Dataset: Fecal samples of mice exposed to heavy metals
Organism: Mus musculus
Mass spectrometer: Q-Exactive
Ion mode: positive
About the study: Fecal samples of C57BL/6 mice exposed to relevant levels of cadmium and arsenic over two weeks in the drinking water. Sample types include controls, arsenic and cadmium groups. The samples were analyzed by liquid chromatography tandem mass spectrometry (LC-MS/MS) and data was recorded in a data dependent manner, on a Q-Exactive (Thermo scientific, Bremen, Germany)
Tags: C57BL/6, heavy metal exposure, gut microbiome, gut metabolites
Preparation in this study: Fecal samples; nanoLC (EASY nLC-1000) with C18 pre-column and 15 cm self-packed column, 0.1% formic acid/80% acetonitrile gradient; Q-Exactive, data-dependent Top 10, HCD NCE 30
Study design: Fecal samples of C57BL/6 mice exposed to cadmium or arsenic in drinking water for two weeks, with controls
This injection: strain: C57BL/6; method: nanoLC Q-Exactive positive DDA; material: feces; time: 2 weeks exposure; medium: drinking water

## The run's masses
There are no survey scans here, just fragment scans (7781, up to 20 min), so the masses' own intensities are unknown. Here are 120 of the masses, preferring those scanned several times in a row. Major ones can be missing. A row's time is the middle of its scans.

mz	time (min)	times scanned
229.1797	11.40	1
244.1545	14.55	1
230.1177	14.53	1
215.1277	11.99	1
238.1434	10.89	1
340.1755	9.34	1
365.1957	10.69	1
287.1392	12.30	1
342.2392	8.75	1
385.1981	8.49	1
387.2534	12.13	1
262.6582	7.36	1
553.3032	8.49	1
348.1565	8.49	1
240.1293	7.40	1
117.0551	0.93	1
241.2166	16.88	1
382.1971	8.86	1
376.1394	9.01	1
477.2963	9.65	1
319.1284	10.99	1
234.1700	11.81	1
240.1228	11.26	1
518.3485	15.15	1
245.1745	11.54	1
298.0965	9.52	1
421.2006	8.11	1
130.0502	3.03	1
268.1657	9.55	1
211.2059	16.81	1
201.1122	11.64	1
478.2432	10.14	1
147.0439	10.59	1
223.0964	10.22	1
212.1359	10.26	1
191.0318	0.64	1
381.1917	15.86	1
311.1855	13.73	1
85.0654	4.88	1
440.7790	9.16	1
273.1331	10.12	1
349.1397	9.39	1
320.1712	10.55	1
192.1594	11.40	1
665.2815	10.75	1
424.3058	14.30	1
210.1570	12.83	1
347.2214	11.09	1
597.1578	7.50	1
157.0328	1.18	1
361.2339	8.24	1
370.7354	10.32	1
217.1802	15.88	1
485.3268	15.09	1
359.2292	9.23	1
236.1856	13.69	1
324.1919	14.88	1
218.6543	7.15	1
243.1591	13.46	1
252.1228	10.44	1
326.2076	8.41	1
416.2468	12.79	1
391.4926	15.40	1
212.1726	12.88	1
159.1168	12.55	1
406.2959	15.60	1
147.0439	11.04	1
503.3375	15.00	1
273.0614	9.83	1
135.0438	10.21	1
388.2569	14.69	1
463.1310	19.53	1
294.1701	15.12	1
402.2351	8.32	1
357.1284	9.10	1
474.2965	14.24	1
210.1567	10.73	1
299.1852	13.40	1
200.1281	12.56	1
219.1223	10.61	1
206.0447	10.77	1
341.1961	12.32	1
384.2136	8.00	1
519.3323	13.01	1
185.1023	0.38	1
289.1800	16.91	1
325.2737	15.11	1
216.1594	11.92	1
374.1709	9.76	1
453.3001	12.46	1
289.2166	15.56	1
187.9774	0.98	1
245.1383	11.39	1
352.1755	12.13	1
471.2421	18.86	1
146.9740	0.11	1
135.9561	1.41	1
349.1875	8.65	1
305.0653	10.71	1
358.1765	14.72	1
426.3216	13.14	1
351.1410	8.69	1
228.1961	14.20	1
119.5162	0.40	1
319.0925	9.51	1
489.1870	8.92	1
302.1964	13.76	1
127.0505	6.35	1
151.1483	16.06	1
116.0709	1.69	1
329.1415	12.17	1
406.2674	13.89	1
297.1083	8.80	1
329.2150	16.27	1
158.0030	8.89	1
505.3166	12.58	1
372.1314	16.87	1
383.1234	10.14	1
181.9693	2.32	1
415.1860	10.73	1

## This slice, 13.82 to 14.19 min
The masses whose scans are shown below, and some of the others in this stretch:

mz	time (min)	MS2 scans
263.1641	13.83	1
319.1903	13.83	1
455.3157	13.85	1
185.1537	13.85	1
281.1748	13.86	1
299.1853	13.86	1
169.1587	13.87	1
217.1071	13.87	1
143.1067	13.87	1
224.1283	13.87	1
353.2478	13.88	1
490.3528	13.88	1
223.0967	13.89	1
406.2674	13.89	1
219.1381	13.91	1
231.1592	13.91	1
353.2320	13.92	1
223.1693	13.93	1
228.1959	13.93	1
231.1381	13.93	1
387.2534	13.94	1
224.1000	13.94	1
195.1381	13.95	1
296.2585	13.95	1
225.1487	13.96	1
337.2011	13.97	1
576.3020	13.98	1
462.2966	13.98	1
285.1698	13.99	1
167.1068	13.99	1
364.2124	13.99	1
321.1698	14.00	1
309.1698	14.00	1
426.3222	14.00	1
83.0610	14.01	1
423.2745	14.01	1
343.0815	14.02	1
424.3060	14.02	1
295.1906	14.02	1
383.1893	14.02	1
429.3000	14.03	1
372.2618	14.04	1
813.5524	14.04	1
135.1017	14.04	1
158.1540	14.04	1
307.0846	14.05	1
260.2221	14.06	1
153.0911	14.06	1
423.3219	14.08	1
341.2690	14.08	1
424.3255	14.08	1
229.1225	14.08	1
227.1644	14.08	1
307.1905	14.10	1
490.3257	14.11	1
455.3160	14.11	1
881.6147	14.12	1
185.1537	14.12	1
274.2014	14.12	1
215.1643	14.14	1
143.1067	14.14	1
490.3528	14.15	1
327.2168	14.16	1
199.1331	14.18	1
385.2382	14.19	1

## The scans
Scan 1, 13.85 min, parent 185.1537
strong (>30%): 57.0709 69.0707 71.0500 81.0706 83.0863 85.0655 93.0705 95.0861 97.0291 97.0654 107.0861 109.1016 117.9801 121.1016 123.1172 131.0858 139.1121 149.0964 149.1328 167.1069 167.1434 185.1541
[M+H]+ of C11H20O2; a weak lead is delta-Undecalactone, CCCCCCC1CCCC(=O)O1 or something close to it. Estimated probability 0.59.
Possible structures for C11H20O2 [M+H]+ (probability):
- delta-Undecalactone, CCCCCCC1CCCC(=O)O1, p=25%
- CCCCCCC1(C)CCC(=O)O1, p=4%
- something else, p=71%
Fragment ions:
- 57.0709: C4H9+
- 69.0707: C5H9+
- 71.0500: C4H7O+
- 81.0706: C6H9+
- 83.0863: C6H11+
- 85.0655: C5H9O+
- 93.0705: C7H9+
- 95.0861: C7H11+
- 97.0654: C6H9O+
- 107.0861: C8H11+
- 109.1016: C8H13+
- 121.1016: C9H13+
- 123.1172: C9H15+
- 139.1121: C9H15O+
- 149.1328: C11H17+
- 167.1434: C11H19O+
- 185.1541: C11H21O2+ (precursor)

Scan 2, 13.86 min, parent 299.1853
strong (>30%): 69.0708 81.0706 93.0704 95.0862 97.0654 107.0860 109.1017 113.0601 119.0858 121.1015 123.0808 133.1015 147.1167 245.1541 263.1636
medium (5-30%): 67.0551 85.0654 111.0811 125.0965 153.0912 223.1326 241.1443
C16H27O5+; most likely C16H26O5 as [M+H]+. No structure assigned. Estimated probability 0.75.
Possible structures for C16H26O5 [M+H]+ (probability):
- CC1CCC2(C)C(C)C(O)OC3OC4(C)CCC1C32OO4, p=9%
- CC1CCC2C(C)C(O)OC3OC4(C)CCC1C32COO4, p=3%
- CC1CCC2C(C)C(CO)OC3OC4(C)CCC1C32OO4, p=3%
- something else, p=85%
Fragment ions:
- 67.0551: C5H7+
- 69.0708: C5H9+
- 81.0706: C6H9+
- 85.0654: C5H9O+
- 93.0704: C7H9+
- 95.0862: C7H11+
- 97.0654: C6H9O+
- 107.0860: C8H11+
- 109.1017: C8H13+
- 111.0811: C7H11O+
- 113.0601: C6H9O2+
- 119.0858: C9H11+
- 121.1015: C9H13+
- 123.0808: C8H11O+
- 125.0965: C8H13O+
- 133.1015: C10H13+
- 147.1167: C11H15+
- 153.0912: C9H13O2+
- 223.1326: C13H19O3+
- 241.1443: C13H21O4+
- 245.1541: C16H21O2+

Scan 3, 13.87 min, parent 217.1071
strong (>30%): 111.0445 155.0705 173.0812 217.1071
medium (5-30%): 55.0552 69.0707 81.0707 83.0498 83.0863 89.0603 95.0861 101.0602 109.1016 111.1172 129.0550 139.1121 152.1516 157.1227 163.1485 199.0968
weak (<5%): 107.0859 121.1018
[M+H]+ of C10H16O5; best candidate, uncertain: Lactone G (AA-DEG), O=C1CCCCC(=O)OCCOCCO1. Estimated probability 0.64.
Possible structures (probability):
- Lactone G (AA-DEG), O=C1CCCCC(=O)OCCOCCO1 as [M+H]+, p=64%
- bis(2-hydroxyethyl) hexanedioate, O=C(CCCCC(=O)OCCO)OCCO as [M+H-H2O]+, p=7%
- 6-[2-(2-hydroxyethoxy)ethoxy]-6-oxohexanoic acid, O=C(O)CCCCC(=O)OCCOCCO as [M+H-H2O]+, p=6%
- something else, p=23%
Fragment ions:
- 55.0552: C4H7+
- 69.0707: C5H9+
- 81.0707: C6H9+
- 83.0498: C5H7O+
- 83.0863: C6H11+
- 89.0603: C4H9O2+
- 95.0861: C7H11+
- 101.0602: C5H9O2+
- 107.0859: C8H11+
- 109.1016: C8H13+
- 111.0445: C6H7O2+
- 111.1172: C8H15+
- 121.1018: C9H13+
- 129.0550: C6H9O3+
- 139.1121: C9H15O+
- 155.0705: C8H11O3+
- 173.0812: C8H13O4+
- 199.0968: C10H15O4+
- 217.1071: C10H17O5+ (precursor)

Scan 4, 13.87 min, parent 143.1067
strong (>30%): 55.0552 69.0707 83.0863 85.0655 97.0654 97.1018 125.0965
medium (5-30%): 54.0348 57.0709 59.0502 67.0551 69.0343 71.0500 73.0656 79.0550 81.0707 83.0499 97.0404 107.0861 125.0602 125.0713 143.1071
C8H15O2+; most likely C8H14O2 as [M+H]+. No structure assigned. Estimated probability 0.84.
Fragment ions:
- 55.0552: C4H7+
- 57.0709: C4H9+
- 59.0502: C3H7O+
- 67.0551: C5H7+
- 69.0343: C4H5O+
- 69.0707: C5H9+
- 71.0500: C4H7O+
- 73.0656: C4H9O+
- 79.0550: C6H7+
- 81.0707: C6H9+
- 83.0499: C5H7O+
- 83.0863: C6H11+
- 85.0655: C5H9O+
- 97.0654: C6H9O+
- 97.1018: C7H13+
- 107.0861: C8H11+
- 125.0965: C8H13O+
- 143.1071: C8H15O2+ (precursor)

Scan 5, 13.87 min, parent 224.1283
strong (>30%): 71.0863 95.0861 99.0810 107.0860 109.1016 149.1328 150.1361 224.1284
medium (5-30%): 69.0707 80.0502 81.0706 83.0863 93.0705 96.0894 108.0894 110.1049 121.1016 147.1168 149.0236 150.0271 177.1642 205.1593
Best ion formula, uncertain: C12H18NO3+. Estimated probability 0.81.
Fragment ions:
- 69.0707: C5H9+
- 71.0863: C5H11+
- 80.0502: C5H6N+
- 81.0706: C6H9+
- 83.0863: C6H11+
- 93.0705: C7H9+
- 95.0861: C7H11+
- 99.0810: C6H11O+
- 107.0860: C8H11+
- 109.1016: C8H13+
- 121.1016: C9H13+
- 147.1168: C11H15+
- 149.1328: C11H17+
- 224.1284: C12H18NO3+ (precursor)

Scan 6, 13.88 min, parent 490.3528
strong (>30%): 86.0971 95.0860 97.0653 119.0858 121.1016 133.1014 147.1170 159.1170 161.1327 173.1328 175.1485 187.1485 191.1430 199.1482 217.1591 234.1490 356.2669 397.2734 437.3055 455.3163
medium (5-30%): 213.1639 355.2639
The ion is C29H48NO5+. Estimated probability 1.00.
Fragment ions:
- 95.0860: C7H11+
- 97.0653: C6H9O+
- 119.0858: C9H11+
- 121.1016: C9H13+
- 133.1014: C10H13+
- 147.1170: C11H15+
- 159.1170: C12H15+
- 161.1327: C12H17+
- 173.1328: C13H17+
- 175.1485: C13H19+
- 187.1485: C14H19+
- 191.1430: C13H19O+
- 199.1482: C15H19+
- 213.1639: C16H21+
- 217.1591: C15H21O+
- 234.1490: C14H20NO2+
- 355.2639: C24H35O2+
- 397.2734: C26H37O3+
- 437.3055: C29H41O3+
- 455.3163: C29H43O4+

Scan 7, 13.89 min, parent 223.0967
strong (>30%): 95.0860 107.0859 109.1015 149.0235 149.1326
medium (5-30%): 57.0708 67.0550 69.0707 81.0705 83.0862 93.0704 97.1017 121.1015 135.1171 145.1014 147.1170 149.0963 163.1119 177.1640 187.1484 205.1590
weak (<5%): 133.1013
C12H15O4+; most likely C12H14O4 as [M+H]+. No structure assigned. Estimated probability 0.99.
Fragment ions:
- 57.0708: C4H9+
- 67.0550: C5H7+
- 69.0707: C5H9+
- 81.0705: C6H9+
- 83.0862: C6H11+
- 93.0704: C7H9+
- 95.0860: C7H11+
- 107.0859: C8H11+
- 109.1015: C8H13+
- 121.1015: C9H13+
- 133.1013: C10H13+
- 135.1171: C10H15+
- 145.1014: C11H13+
- 149.0235: C8H5O3+
- 149.0963: C10H13O+

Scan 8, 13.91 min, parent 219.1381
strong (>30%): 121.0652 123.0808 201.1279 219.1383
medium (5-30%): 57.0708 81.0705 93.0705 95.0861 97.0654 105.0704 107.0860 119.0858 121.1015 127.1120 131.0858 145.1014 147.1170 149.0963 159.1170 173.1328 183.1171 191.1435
The ion is C14H19O2+. Estimated probability 1.00.
Fragment ions:
- 57.0708: C4H9+
- 81.0705: C6H9+
- 93.0705: C7H9+
- 95.0861: C7H11+
- 97.0654: C6H9O+
- 105.0704: C8H9+
- 107.0860: C8H11+
- 119.0858: C9H11+
- 121.0652: C8H9O+
- 121.1015: C9H13+
- 123.0808: C8H11O+
- 127.1120: C8H15O+
- 131.0858: C10H11+
- 145.1014: C11H13+
- 147.1170: C11H15+
- 149.0963: C10H13O+
- 159.1170: C12H15+
- 173.1328: C13H17+
- 183.1171: C14H15+
- 191.1435: C13H19O+
- 201.1279: C14H17O+
- 219.1383: C14H19O2+ (precursor)

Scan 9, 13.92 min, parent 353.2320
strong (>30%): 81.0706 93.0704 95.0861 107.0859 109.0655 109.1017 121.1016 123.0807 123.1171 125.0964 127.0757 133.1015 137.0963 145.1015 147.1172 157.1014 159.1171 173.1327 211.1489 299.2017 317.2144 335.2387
C20H33O5+; most likely C20H32O5 as [M+H]+. No structure assigned. Estimated probability 0.80.
Fragment ions:
- 81.0706: C6H9+
- 93.0704: C7H9+
- 95.0861: C7H11+
- 107.0859: C8H11+
- 109.0655: C7H9O+
- 109.1017: C8H13+
- 121.1016: C9H13+
- 123.0807: C8H11O+
- 123.1171: C9H15+
- 125.0964: C8H13O+
- 127.0757: C7H11O2+
- 133.1015: C10H13+
- 137.0963: C9H13O+
- 145.1015: C11H13+
- 147.1172: C11H15+
- 157.1014: C12H13+
- 159.1171: C12H15+
- 173.1327: C13H17+
- 299.2017: C20H27O2+

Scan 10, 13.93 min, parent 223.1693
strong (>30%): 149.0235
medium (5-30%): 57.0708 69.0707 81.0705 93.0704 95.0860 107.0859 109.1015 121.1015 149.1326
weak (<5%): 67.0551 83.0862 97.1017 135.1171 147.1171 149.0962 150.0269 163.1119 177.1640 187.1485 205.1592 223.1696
The ion is C14H23O2+. Estimated probability 0.99.
Fragment ions:
- 57.0708: C4H9+
- 69.0707: C5H9+
- 81.0705: C6H9+
- 83.0862: C6H11+
- 93.0704: C7H9+
- 95.0860: C7H11+
- 107.0859: C8H11+
- 109.1015: C8H13+
- 121.1015: C9H13+
- 149.1326: C11H17+
- 223.1696: C14H23O2+ (precursor)

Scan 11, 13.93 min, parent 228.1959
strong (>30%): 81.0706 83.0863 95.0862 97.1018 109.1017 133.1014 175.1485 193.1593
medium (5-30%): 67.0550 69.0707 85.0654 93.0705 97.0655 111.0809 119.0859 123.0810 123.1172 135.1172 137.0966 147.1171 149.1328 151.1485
The ion is C13H26NO2+. Estimated probability 1.00. Likely class: Fatty Acyls.
Fragment ions:
- 67.0550: C5H7+
- 69.0707: C5H9+
- 81.0706: C6H9+
- 83.0863: C6H11+
- 85.0654: C5H9O+
- 93.0705: C7H9+
- 95.0862: C7H11+
- 97.0655: C6H9O+
- 97.1018: C7H13+
- 109.1017: C8H13+
- 111.0809: C7H11O+
- 119.0859: C9H11+
- 123.0810: C8H11O+
- 123.1172: C9H15+
- 133.1014: C10H13+
- 135.1172: C10H15+
- 147.1171: C11H15+
- 149.1328: C11H17+
- 151.1485: C11H19+
- 175.1485: C13H19+
- 193.1593: C13H21O+

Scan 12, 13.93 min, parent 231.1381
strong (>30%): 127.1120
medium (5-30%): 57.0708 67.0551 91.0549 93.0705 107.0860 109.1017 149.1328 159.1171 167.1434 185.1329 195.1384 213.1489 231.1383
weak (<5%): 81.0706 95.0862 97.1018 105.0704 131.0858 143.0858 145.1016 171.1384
The ion is C15H19O2+. Estimated probability 1.00.
Fragment ions:
- 57.0708: C4H9+
- 67.0551: C5H7+
- 91.0549: C7H7+
- 93.0705: C7H9+
- 95.0862: C7H11+
- 105.0704: C8H9+
- 107.0860: C8H11+
- 109.1017: C8H13+
- 127.1120: C8H15O+
- 131.0858: C10H11+
- 149.1328: C11H17+
- 159.1171: C12H15+
- 185.1329: C14H17+
- 231.1383: C15H19O2+ (precursor)

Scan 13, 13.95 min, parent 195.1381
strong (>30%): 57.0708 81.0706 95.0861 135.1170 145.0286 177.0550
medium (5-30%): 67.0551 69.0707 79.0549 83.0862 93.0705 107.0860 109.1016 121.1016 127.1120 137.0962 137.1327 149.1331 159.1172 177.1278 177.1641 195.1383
The ion is C12H19O2+. May be an in-source fragment. Estimated probability 1.00.
Fragment ions:
- 57.0708: C4H9+
- 67.0551: C5H7+
- 69.0707: C5H9+
- 79.0549: C6H7+
- 81.0706: C6H9+
- 83.0862: C6H11+
- 93.0705: C7H9+
- 95.0861: C7H11+
- 107.0860: C8H11+
- 109.1016: C8H13+
- 121.1016: C9H13+
- 127.1120: C8H15O+
- 135.1170: C10H15+
- 137.0962: C9H13O+
- 137.1327: C10H17+
- 149.1331: C11H17+
- 159.1172: C12H15+
- 177.1278: C12H17O+
- 195.1383: C12H19O2+ (precursor)

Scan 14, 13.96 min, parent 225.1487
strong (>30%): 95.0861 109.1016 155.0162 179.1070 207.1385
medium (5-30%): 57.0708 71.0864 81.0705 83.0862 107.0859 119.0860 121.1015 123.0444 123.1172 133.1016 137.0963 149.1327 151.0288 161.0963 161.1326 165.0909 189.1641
C13H21O3+; most likely C13H20O3 as [M+H]+. No structure assigned. Estimated probability 0.88.
Possible structures for C13H20O3 [M+H]+ (probability):
- 3-non-8-enyloxolane-2,5-dione, C=CCCCCCCCC1CC(=O)OC1=O, p=4%
- [(2E)-3,7-dimethylocta-2,6-dienyl] 2-oxopropanoate, CC(=O)C(=O)OCC=C(C)CCC=C(C)C, p=3%
- 6,10-dimethyl-2-oxoundeca-5,9-dienoic acid, CC(C)=CCCC(C)=CCCC(=O)C(=O)O, p=3%
- something else, p=90%
Fragment ions:
- 57.0708: C4H9+
- 71.0864: C5H11+
- 81.0705: C6H9+
- 83.0862: C6H11+
- 95.0861: C7H11+
- 107.0859: C8H11+
- 109.1016: C8H13+
- 119.0860: C9H11+
- 121.1015: C9H13+
- 123.0444: C7H7O2+
- 123.1172: C9H15+
- 133.1016: C10H13+
- 137.0963: C9H13O+
- 149.1327: C11H17+
- 161.0963: C11H13O+
- 161.1326: C12H17+
- 165.0909: C10H13O2+
- 179.1070: C11H15O2+
- 207.1385: C13H19O2+

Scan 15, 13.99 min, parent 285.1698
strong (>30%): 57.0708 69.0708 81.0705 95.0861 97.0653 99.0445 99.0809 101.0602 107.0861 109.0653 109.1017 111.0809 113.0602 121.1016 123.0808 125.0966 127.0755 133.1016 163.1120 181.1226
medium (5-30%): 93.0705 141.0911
C15H25O5+; most likely C15H24O5 as [M+H]+. No structure assigned. Estimated probability 0.79.
Possible structures for C15H24O5 [M+H]+ (probability):
- Dihydroartemisinin, CC1CCC2C(C)C(O)OC3OC4(C)CCC1C32OO4, p=17%
- CC1CCC2C(C)CCC3C(C)C(=O)OC(O1)C23OO, p=13%
- CC1CCC2C(C)C(O)OC3OCC4(C)CC1C32OO4, p=8%
- CC1C(O)OC2OC3(C)CCC4(C)CCCC1C24OO3, p=5%
- CC1CCC2C(C)(O)COC3OC4(C)CCC1C32OO4, p=4%
- something else, p=53%
Fragment ions:
- 57.0708: C4H9+
- 69.0708: C5H9+
- 81.0705: C6H9+
- 93.0705: C7H9+
- 95.0861: C7H11+
- 97.0653: C6H9O+
- 99.0445: C5H7O2+
- 99.0809: C6H11O+
- 101.0602: C5H9O2+
- 107.0861: C8H11+
- 109.0653: C7H9O+
- 109.1017: C8H13+
- 111.0809: C7H11O+
- 113.0602: C6H9O2+
- 121.1016: C9H13+
- 123.0808: C8H11O+
- 125.0966: C8H13O+
- 127.0755: C7H11O2+
- 133.1016: C10H13+
- 141.0911: C8H13O2+
- 163.1120: C11H15O+
- 181.1226: C11H17O2+

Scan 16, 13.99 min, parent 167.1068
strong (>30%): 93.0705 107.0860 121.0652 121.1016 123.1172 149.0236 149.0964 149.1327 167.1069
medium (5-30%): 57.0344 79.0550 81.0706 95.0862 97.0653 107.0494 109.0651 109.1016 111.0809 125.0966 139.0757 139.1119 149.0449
C10H15O2+; most likely C10H14O2 as [M+H]+. No structure assigned. Estimated probability 0.79.
Fragment ions:
- 57.0344: C3H5O+
- 79.0550: C6H7+
- 81.0706: C6H9+
- 93.0705: C7H9+
- 95.0862: C7H11+
- 97.0653: C6H9O+
- 107.0494: C7H7O+
- 107.0860: C8H11+
- 109.0651: C7H9O+
- 109.1016: C8H13+
- 111.0809: C7H11O+
- 121.0652: C8H9O+
- 121.1016: C9H13+
- 123.1172: C9H15+
- 125.0966: C8H13O+
- 139.0757: C8H11O2+
- 139.1119: C9H15O+
- 149.0964: C10H13O+
- 167.1069: C10H15O2+ (precursor)

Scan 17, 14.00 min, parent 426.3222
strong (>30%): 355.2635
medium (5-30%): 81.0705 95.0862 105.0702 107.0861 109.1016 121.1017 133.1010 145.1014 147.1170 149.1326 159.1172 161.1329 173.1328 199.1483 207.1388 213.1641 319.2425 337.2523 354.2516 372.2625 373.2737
[M+NH4]+ of C24H40O5, probably Muricholic acid, CC(CCC(=O)O)C1CCC2C3C(O)C(O)C4CC(O)CCC4(C)C3CCC12C. Estimated probability 0.72. Likely class: Steroids and steroid derivatives.
Possible structures for C24H40O5 [M+NH4]+ (probability):
- Muricholic acid, CC(CCC(=O)O)C1CCC2C3C(O)C(O)C4CC(O)CCC4(C)C3CCC12C, p=72%
- CC(CCC(=O)O)C1CCC2C3C(O)CC4CC(O)CCC4(C)C3C(O)CC12C, p=5%
- something else, p=23%
Fragment ions:
- 81.0705: C6H9+
- 95.0862: C7H11+
- 105.0702: C8H9+
- 107.0861: C8H11+
- 109.1016: C8H13+
- 121.1017: C9H13+
- 133.1010: C10H13+
- 145.1014: C11H13+
- 147.1170: C11H15+
- 149.1326: C11H17+
- 159.1172: C12H15+
- 161.1329: C12H17+
- 173.1328: C13H17+
- 199.1483: C15H19+
- 207.1388: C13H19O2+
- 213.1641: C16H21+
- 337.2523: C24H33O+
- 355.2635: C24H35O2+
- 373.2737: C24H37O3+

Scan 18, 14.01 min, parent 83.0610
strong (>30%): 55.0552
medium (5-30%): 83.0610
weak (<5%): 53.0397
The ion is C4H7N2+. A better scan would help confirm this.

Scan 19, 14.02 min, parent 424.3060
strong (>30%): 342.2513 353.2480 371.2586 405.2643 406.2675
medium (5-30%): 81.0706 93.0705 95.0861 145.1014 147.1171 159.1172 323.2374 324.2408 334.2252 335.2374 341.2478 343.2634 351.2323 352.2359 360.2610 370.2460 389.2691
C24H42NO5+; most likely C24H38O5 as [M+NH4]+. No structure assigned.

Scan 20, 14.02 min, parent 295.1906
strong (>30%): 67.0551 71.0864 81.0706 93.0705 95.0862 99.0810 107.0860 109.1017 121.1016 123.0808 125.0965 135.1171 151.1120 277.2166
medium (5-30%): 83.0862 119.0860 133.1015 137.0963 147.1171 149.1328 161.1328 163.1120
Best ion formula, uncertain: C17H27O4+. Estimated probability 0.73.
Fragment ions:
- 67.0551: C5H7+
- 71.0864: C5H11+
- 81.0706: C6H9+
- 83.0862: C6H11+
- 93.0705: C7H9+
- 95.0862: C7H11+
- 99.0810: C6H11O+
- 107.0860: C8H11+
- 109.1017: C8H13+
- 119.0860: C9H11+
- 121.1016: C9H13+
- 123.0808: C8H11O+
- 125.0965: C8H13O+
- 133.1015: C10H13+
- 135.1171: C10H15+
- 137.0963: C9H13O+
- 147.1171: C11H15+
- 149.1328: C11H17+
- 151.1120: C10H15O+
- 161.1328: C12H17+
- 163.1120: C11H15O+

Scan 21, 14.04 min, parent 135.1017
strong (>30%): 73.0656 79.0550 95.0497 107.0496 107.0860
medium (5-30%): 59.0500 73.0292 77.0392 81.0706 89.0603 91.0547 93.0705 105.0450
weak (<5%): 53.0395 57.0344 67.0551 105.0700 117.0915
[M+H]+ of C6H14O3, probably 2-(2-Ethoxyethoxy)ethanol, CCOCCOCCO.

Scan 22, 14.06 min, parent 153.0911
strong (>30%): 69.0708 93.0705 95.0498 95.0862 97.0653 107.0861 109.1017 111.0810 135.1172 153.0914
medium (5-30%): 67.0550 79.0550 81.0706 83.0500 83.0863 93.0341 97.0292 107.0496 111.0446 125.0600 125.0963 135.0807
C9H13O2+; most likely C9H12O2 as [M+H]+. No structure assigned. Estimated probability 0.75.
Fragment ions:
- 67.0550: C5H7+
- 69.0708: C5H9+
- 79.0550: C6H7+
- 81.0706: C6H9+
- 83.0500: C5H7O+
- 83.0863: C6H11+
- 93.0341: C6H5O+
- 93.0705: C7H9+
- 95.0498: C6H7O+
- 95.0862: C7H11+
- 97.0292: C5H5O2+
- 97.0653: C6H9O+
- 107.0496: C7H7O+
- 107.0861: C8H11+
- 109.1017: C8H13+
- 111.0446: C6H7O2+
- 111.0810: C7H11O+
- 125.0600: C7H9O2+
- 125.0963: C8H13O+
- 135.0807: C9H11O+
- 153.0914: C9H13O2+ (precursor)

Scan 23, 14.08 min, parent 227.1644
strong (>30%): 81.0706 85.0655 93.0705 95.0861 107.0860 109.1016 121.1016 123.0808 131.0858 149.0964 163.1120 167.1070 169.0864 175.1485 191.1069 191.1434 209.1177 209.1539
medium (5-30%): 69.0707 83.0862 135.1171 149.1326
C13H23O3+; most likely C13H22O3 as [M+H]+. No structure assigned. Estimated probability 0.79.
Fragment ions:
- 69.0707: C5H9+
- 81.0706: C6H9+
- 83.0862: C6H11+
- 85.0655: C5H9O+
- 93.0705: C7H9+
- 95.0861: C7H11+
- 107.0860: C8H11+
- 109.1016: C8H13+
- 121.1016: C9H13+
- 123.0808: C8H11O+
- 131.0858: C10H11+
- 135.1171: C10H15+
- 149.0964: C10H13O+
- 149.1326: C11H17+
- 163.1120: C11H15O+
- 167.1070: C10H15O2+
- 169.0864: C9H13O3+
- 191.1434: C13H19O+
- 209.1539: C13H21O2+

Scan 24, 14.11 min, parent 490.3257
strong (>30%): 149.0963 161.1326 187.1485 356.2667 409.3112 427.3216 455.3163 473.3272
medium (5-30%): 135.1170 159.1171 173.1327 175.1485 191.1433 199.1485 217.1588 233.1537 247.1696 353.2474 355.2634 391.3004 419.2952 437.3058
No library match. Formula candidates: C23H50NNaO6P+, score 0.11. By mass alone: 173.1327 C13H17+, 161.1326 C12H17+, 159.1171 C12H15+, 135.1170 C10H15+.

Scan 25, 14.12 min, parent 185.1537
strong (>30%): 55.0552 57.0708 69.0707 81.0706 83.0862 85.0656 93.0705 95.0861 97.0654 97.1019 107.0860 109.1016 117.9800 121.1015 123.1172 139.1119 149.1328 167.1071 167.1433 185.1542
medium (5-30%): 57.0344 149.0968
[M+H]+ of C11H20O2; a weak lead is delta-Undecalactone, CCCCCCC1CCCC(=O)O1 or something close to it. Estimated probability 0.60.
Possible structures for C11H20O2 [M+H]+ (probability):
- delta-Undecalactone, CCCCCCC1CCCC(=O)O1, p=25%
- CCCCCCC1(C)CCC(=O)O1, p=4%
- something else, p=71%
Fragment ions:
- 55.0552: C4H7+
- 57.0344: C3H5O+
- 57.0708: C4H9+
- 69.0707: C5H9+
- 81.0706: C6H9+
- 83.0862: C6H11+
- 85.0656: C5H9O+
- 93.0705: C7H9+
- 95.0861: C7H11+
- 97.0654: C6H9O+
- 97.1019: C7H13+
- 107.0860: C8H11+
- 109.1016: C8H13+
- 121.1015: C9H13+
- 123.1172: C9H15+
- 139.1119: C9H15O+
- 149.1328: C11H17+
- 167.1433: C11H19O+
- 185.1542: C11H21O2+ (precursor)

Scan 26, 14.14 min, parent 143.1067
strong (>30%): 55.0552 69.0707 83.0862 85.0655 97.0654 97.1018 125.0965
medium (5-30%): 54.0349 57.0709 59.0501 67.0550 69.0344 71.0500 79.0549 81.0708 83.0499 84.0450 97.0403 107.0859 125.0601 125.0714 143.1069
C8H15O2+; most likely C8H14O2 as [M+H]+. No structure assigned. Estimated probability 0.83.
Fragment ions:
- 55.0552: C4H7+
- 57.0709: C4H9+
- 59.0501: C3H7O+
- 67.0550: C5H7+
- 69.0344: C4H5O+
- 69.0707: C5H9+
- 71.0500: C4H7O+
- 79.0549: C6H7+
- 81.0708: C6H9+
- 83.0499: C5H7O+
- 83.0862: C6H11+
- 85.0655: C5H9O+
- 97.0654: C6H9O+
- 97.1018: C7H13+
- 107.0859: C8H11+
- 125.0965: C8H13O+
- 143.1069: C8H15O2+ (precursor)

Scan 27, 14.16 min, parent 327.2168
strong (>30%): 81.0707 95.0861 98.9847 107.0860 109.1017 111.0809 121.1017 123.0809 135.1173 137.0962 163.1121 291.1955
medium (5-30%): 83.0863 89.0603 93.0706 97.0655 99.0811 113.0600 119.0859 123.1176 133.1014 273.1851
Best ion formula, uncertain: C18H31O5+. Estimated probability 0.63.
Fragment ions:
- 81.0707: C6H9+
- 83.0863: C6H11+
- 93.0706: C7H9+
- 95.0861: C7H11+
- 97.0655: C6H9O+
- 99.0811: C6H11O+
- 107.0860: C8H11+
- 109.1017: C8H13+
- 111.0809: C7H11O+
- 113.0600: C6H9O2+
- 119.0859: C9H11+
- 121.1017: C9H13+
- 123.0809: C8H11O+
- 123.1176: C9H15+
- 133.1014: C10H13+
- 135.1173: C10H15+
- 137.0962: C9H13O+
- 163.1121: C11H15O+
- 273.1851: C18H25O2+
- 291.1955: C18H27O3+

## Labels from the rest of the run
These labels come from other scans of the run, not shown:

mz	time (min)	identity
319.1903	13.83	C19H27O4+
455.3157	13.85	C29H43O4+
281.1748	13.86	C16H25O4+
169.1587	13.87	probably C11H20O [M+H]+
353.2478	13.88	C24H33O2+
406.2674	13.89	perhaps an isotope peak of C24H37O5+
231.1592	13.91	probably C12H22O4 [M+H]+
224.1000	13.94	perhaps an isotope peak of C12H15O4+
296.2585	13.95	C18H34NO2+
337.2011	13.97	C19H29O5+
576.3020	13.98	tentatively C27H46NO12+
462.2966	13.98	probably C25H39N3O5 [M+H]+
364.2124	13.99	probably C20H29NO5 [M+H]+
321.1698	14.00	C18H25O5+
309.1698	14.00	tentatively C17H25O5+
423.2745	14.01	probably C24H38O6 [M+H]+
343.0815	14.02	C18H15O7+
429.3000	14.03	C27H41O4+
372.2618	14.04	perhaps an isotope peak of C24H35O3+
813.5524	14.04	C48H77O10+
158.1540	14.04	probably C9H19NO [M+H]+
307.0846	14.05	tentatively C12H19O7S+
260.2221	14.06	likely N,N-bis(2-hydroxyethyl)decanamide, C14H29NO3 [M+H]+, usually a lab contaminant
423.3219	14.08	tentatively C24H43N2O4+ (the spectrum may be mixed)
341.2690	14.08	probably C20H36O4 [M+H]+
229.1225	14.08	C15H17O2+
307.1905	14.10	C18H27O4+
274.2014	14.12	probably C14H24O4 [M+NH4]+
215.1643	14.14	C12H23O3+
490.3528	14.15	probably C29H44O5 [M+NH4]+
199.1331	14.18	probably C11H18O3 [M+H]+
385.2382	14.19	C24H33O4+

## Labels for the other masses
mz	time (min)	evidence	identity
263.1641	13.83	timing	probably [M+H-2H2O]+ of the molecule that gives 299.1853 (C16H26O5)
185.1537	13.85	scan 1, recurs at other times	tentatively delta-Undecalactone or an isomer, C11H20O2 [M+H]+ (perhaps background, or a peak's tail)
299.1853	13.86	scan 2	probably C16H26O5 [M+H]+
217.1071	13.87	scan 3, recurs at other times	tentatively Lactone G (AA-DEG), C10H16O5 [M+H]+, usually a lab contaminant (perhaps background, or a peak's tail)
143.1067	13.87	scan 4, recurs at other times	probably C8H14O2 [M+H]+ (perhaps background, or a peak's tail)
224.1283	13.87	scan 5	tentatively C12H18NO3+
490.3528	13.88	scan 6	C29H48NO5+
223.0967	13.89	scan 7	probably C12H14O4 [M+H]+
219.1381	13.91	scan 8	C14H19O2+
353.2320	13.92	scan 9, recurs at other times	probably C20H32O5 [M+H]+ (perhaps background, or a peak's tail)
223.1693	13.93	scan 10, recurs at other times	C14H23O2+ (perhaps background, or a peak's tail)
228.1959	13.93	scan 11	C13H26NO2+
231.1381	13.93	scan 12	C15H19O2+
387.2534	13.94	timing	probably [M+H-2H2O]+ of the molecule that gives 423.2745 (C24H38O6)
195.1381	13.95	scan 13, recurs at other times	C12H19O2+ (perhaps background, or a peak's tail)
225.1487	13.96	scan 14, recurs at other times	probably C13H20O3 [M+H]+ (perhaps background, or a peak's tail)
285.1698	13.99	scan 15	probably C15H24O5 [M+H]+
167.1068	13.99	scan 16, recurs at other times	probably C10H14O2 [M+H]+ (perhaps background, or a peak's tail)
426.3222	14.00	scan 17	likely Muricholic acid, C24H40O5 [M+NH4]+
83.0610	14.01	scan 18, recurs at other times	probably C4H7N2+ (perhaps background, or a peak's tail)
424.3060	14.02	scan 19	probably C24H38O5 [M+NH4]+
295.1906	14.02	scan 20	tentatively C17H27O4+
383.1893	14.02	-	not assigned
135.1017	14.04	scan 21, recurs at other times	likely 2-(2-Ethoxyethoxy)ethanol, C6H14O3 [M+H]+, usually a lab contaminant (perhaps background, or a peak's tail)
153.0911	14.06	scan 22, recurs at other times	probably C9H12O2 [M+H]+ (perhaps background, or a peak's tail)
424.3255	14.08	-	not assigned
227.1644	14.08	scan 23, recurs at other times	probably C13H22O3 [M+H]+ (perhaps background, or a peak's tail)
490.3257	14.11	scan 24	not assigned
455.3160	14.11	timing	probably [M+H-H2O]+ of the molecule that gives 490.3528 (C29H44O5)
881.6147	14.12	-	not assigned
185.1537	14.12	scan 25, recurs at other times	tentatively delta-Undecalactone or an isomer, C11H20O2 [M+H]+ (perhaps background, or a peak's tail)
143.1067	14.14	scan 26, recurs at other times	probably C8H14O2 [M+H]+ (perhaps background, or a peak's tail)
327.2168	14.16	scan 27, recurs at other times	tentatively C18H31O5+ (perhaps background, or a peak's tail)

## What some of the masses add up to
- At 13.86 min, 2 masses probably come from one molecule, C16H26O5: 299.1853 [M+H]+ and 263.1641 [M+H-2H2O]+.
- At 14.01 min, 2 masses probably come from one molecule, C24H38O6: 423.2745 [M+H]+ and 387.2534 [M+H-2H2O]+.
- At 14.15 min, 2 masses probably come from one molecule, C29H44O5: 490.3528 [M+NH4]+ and 455.3160 [M+H-H2O]+.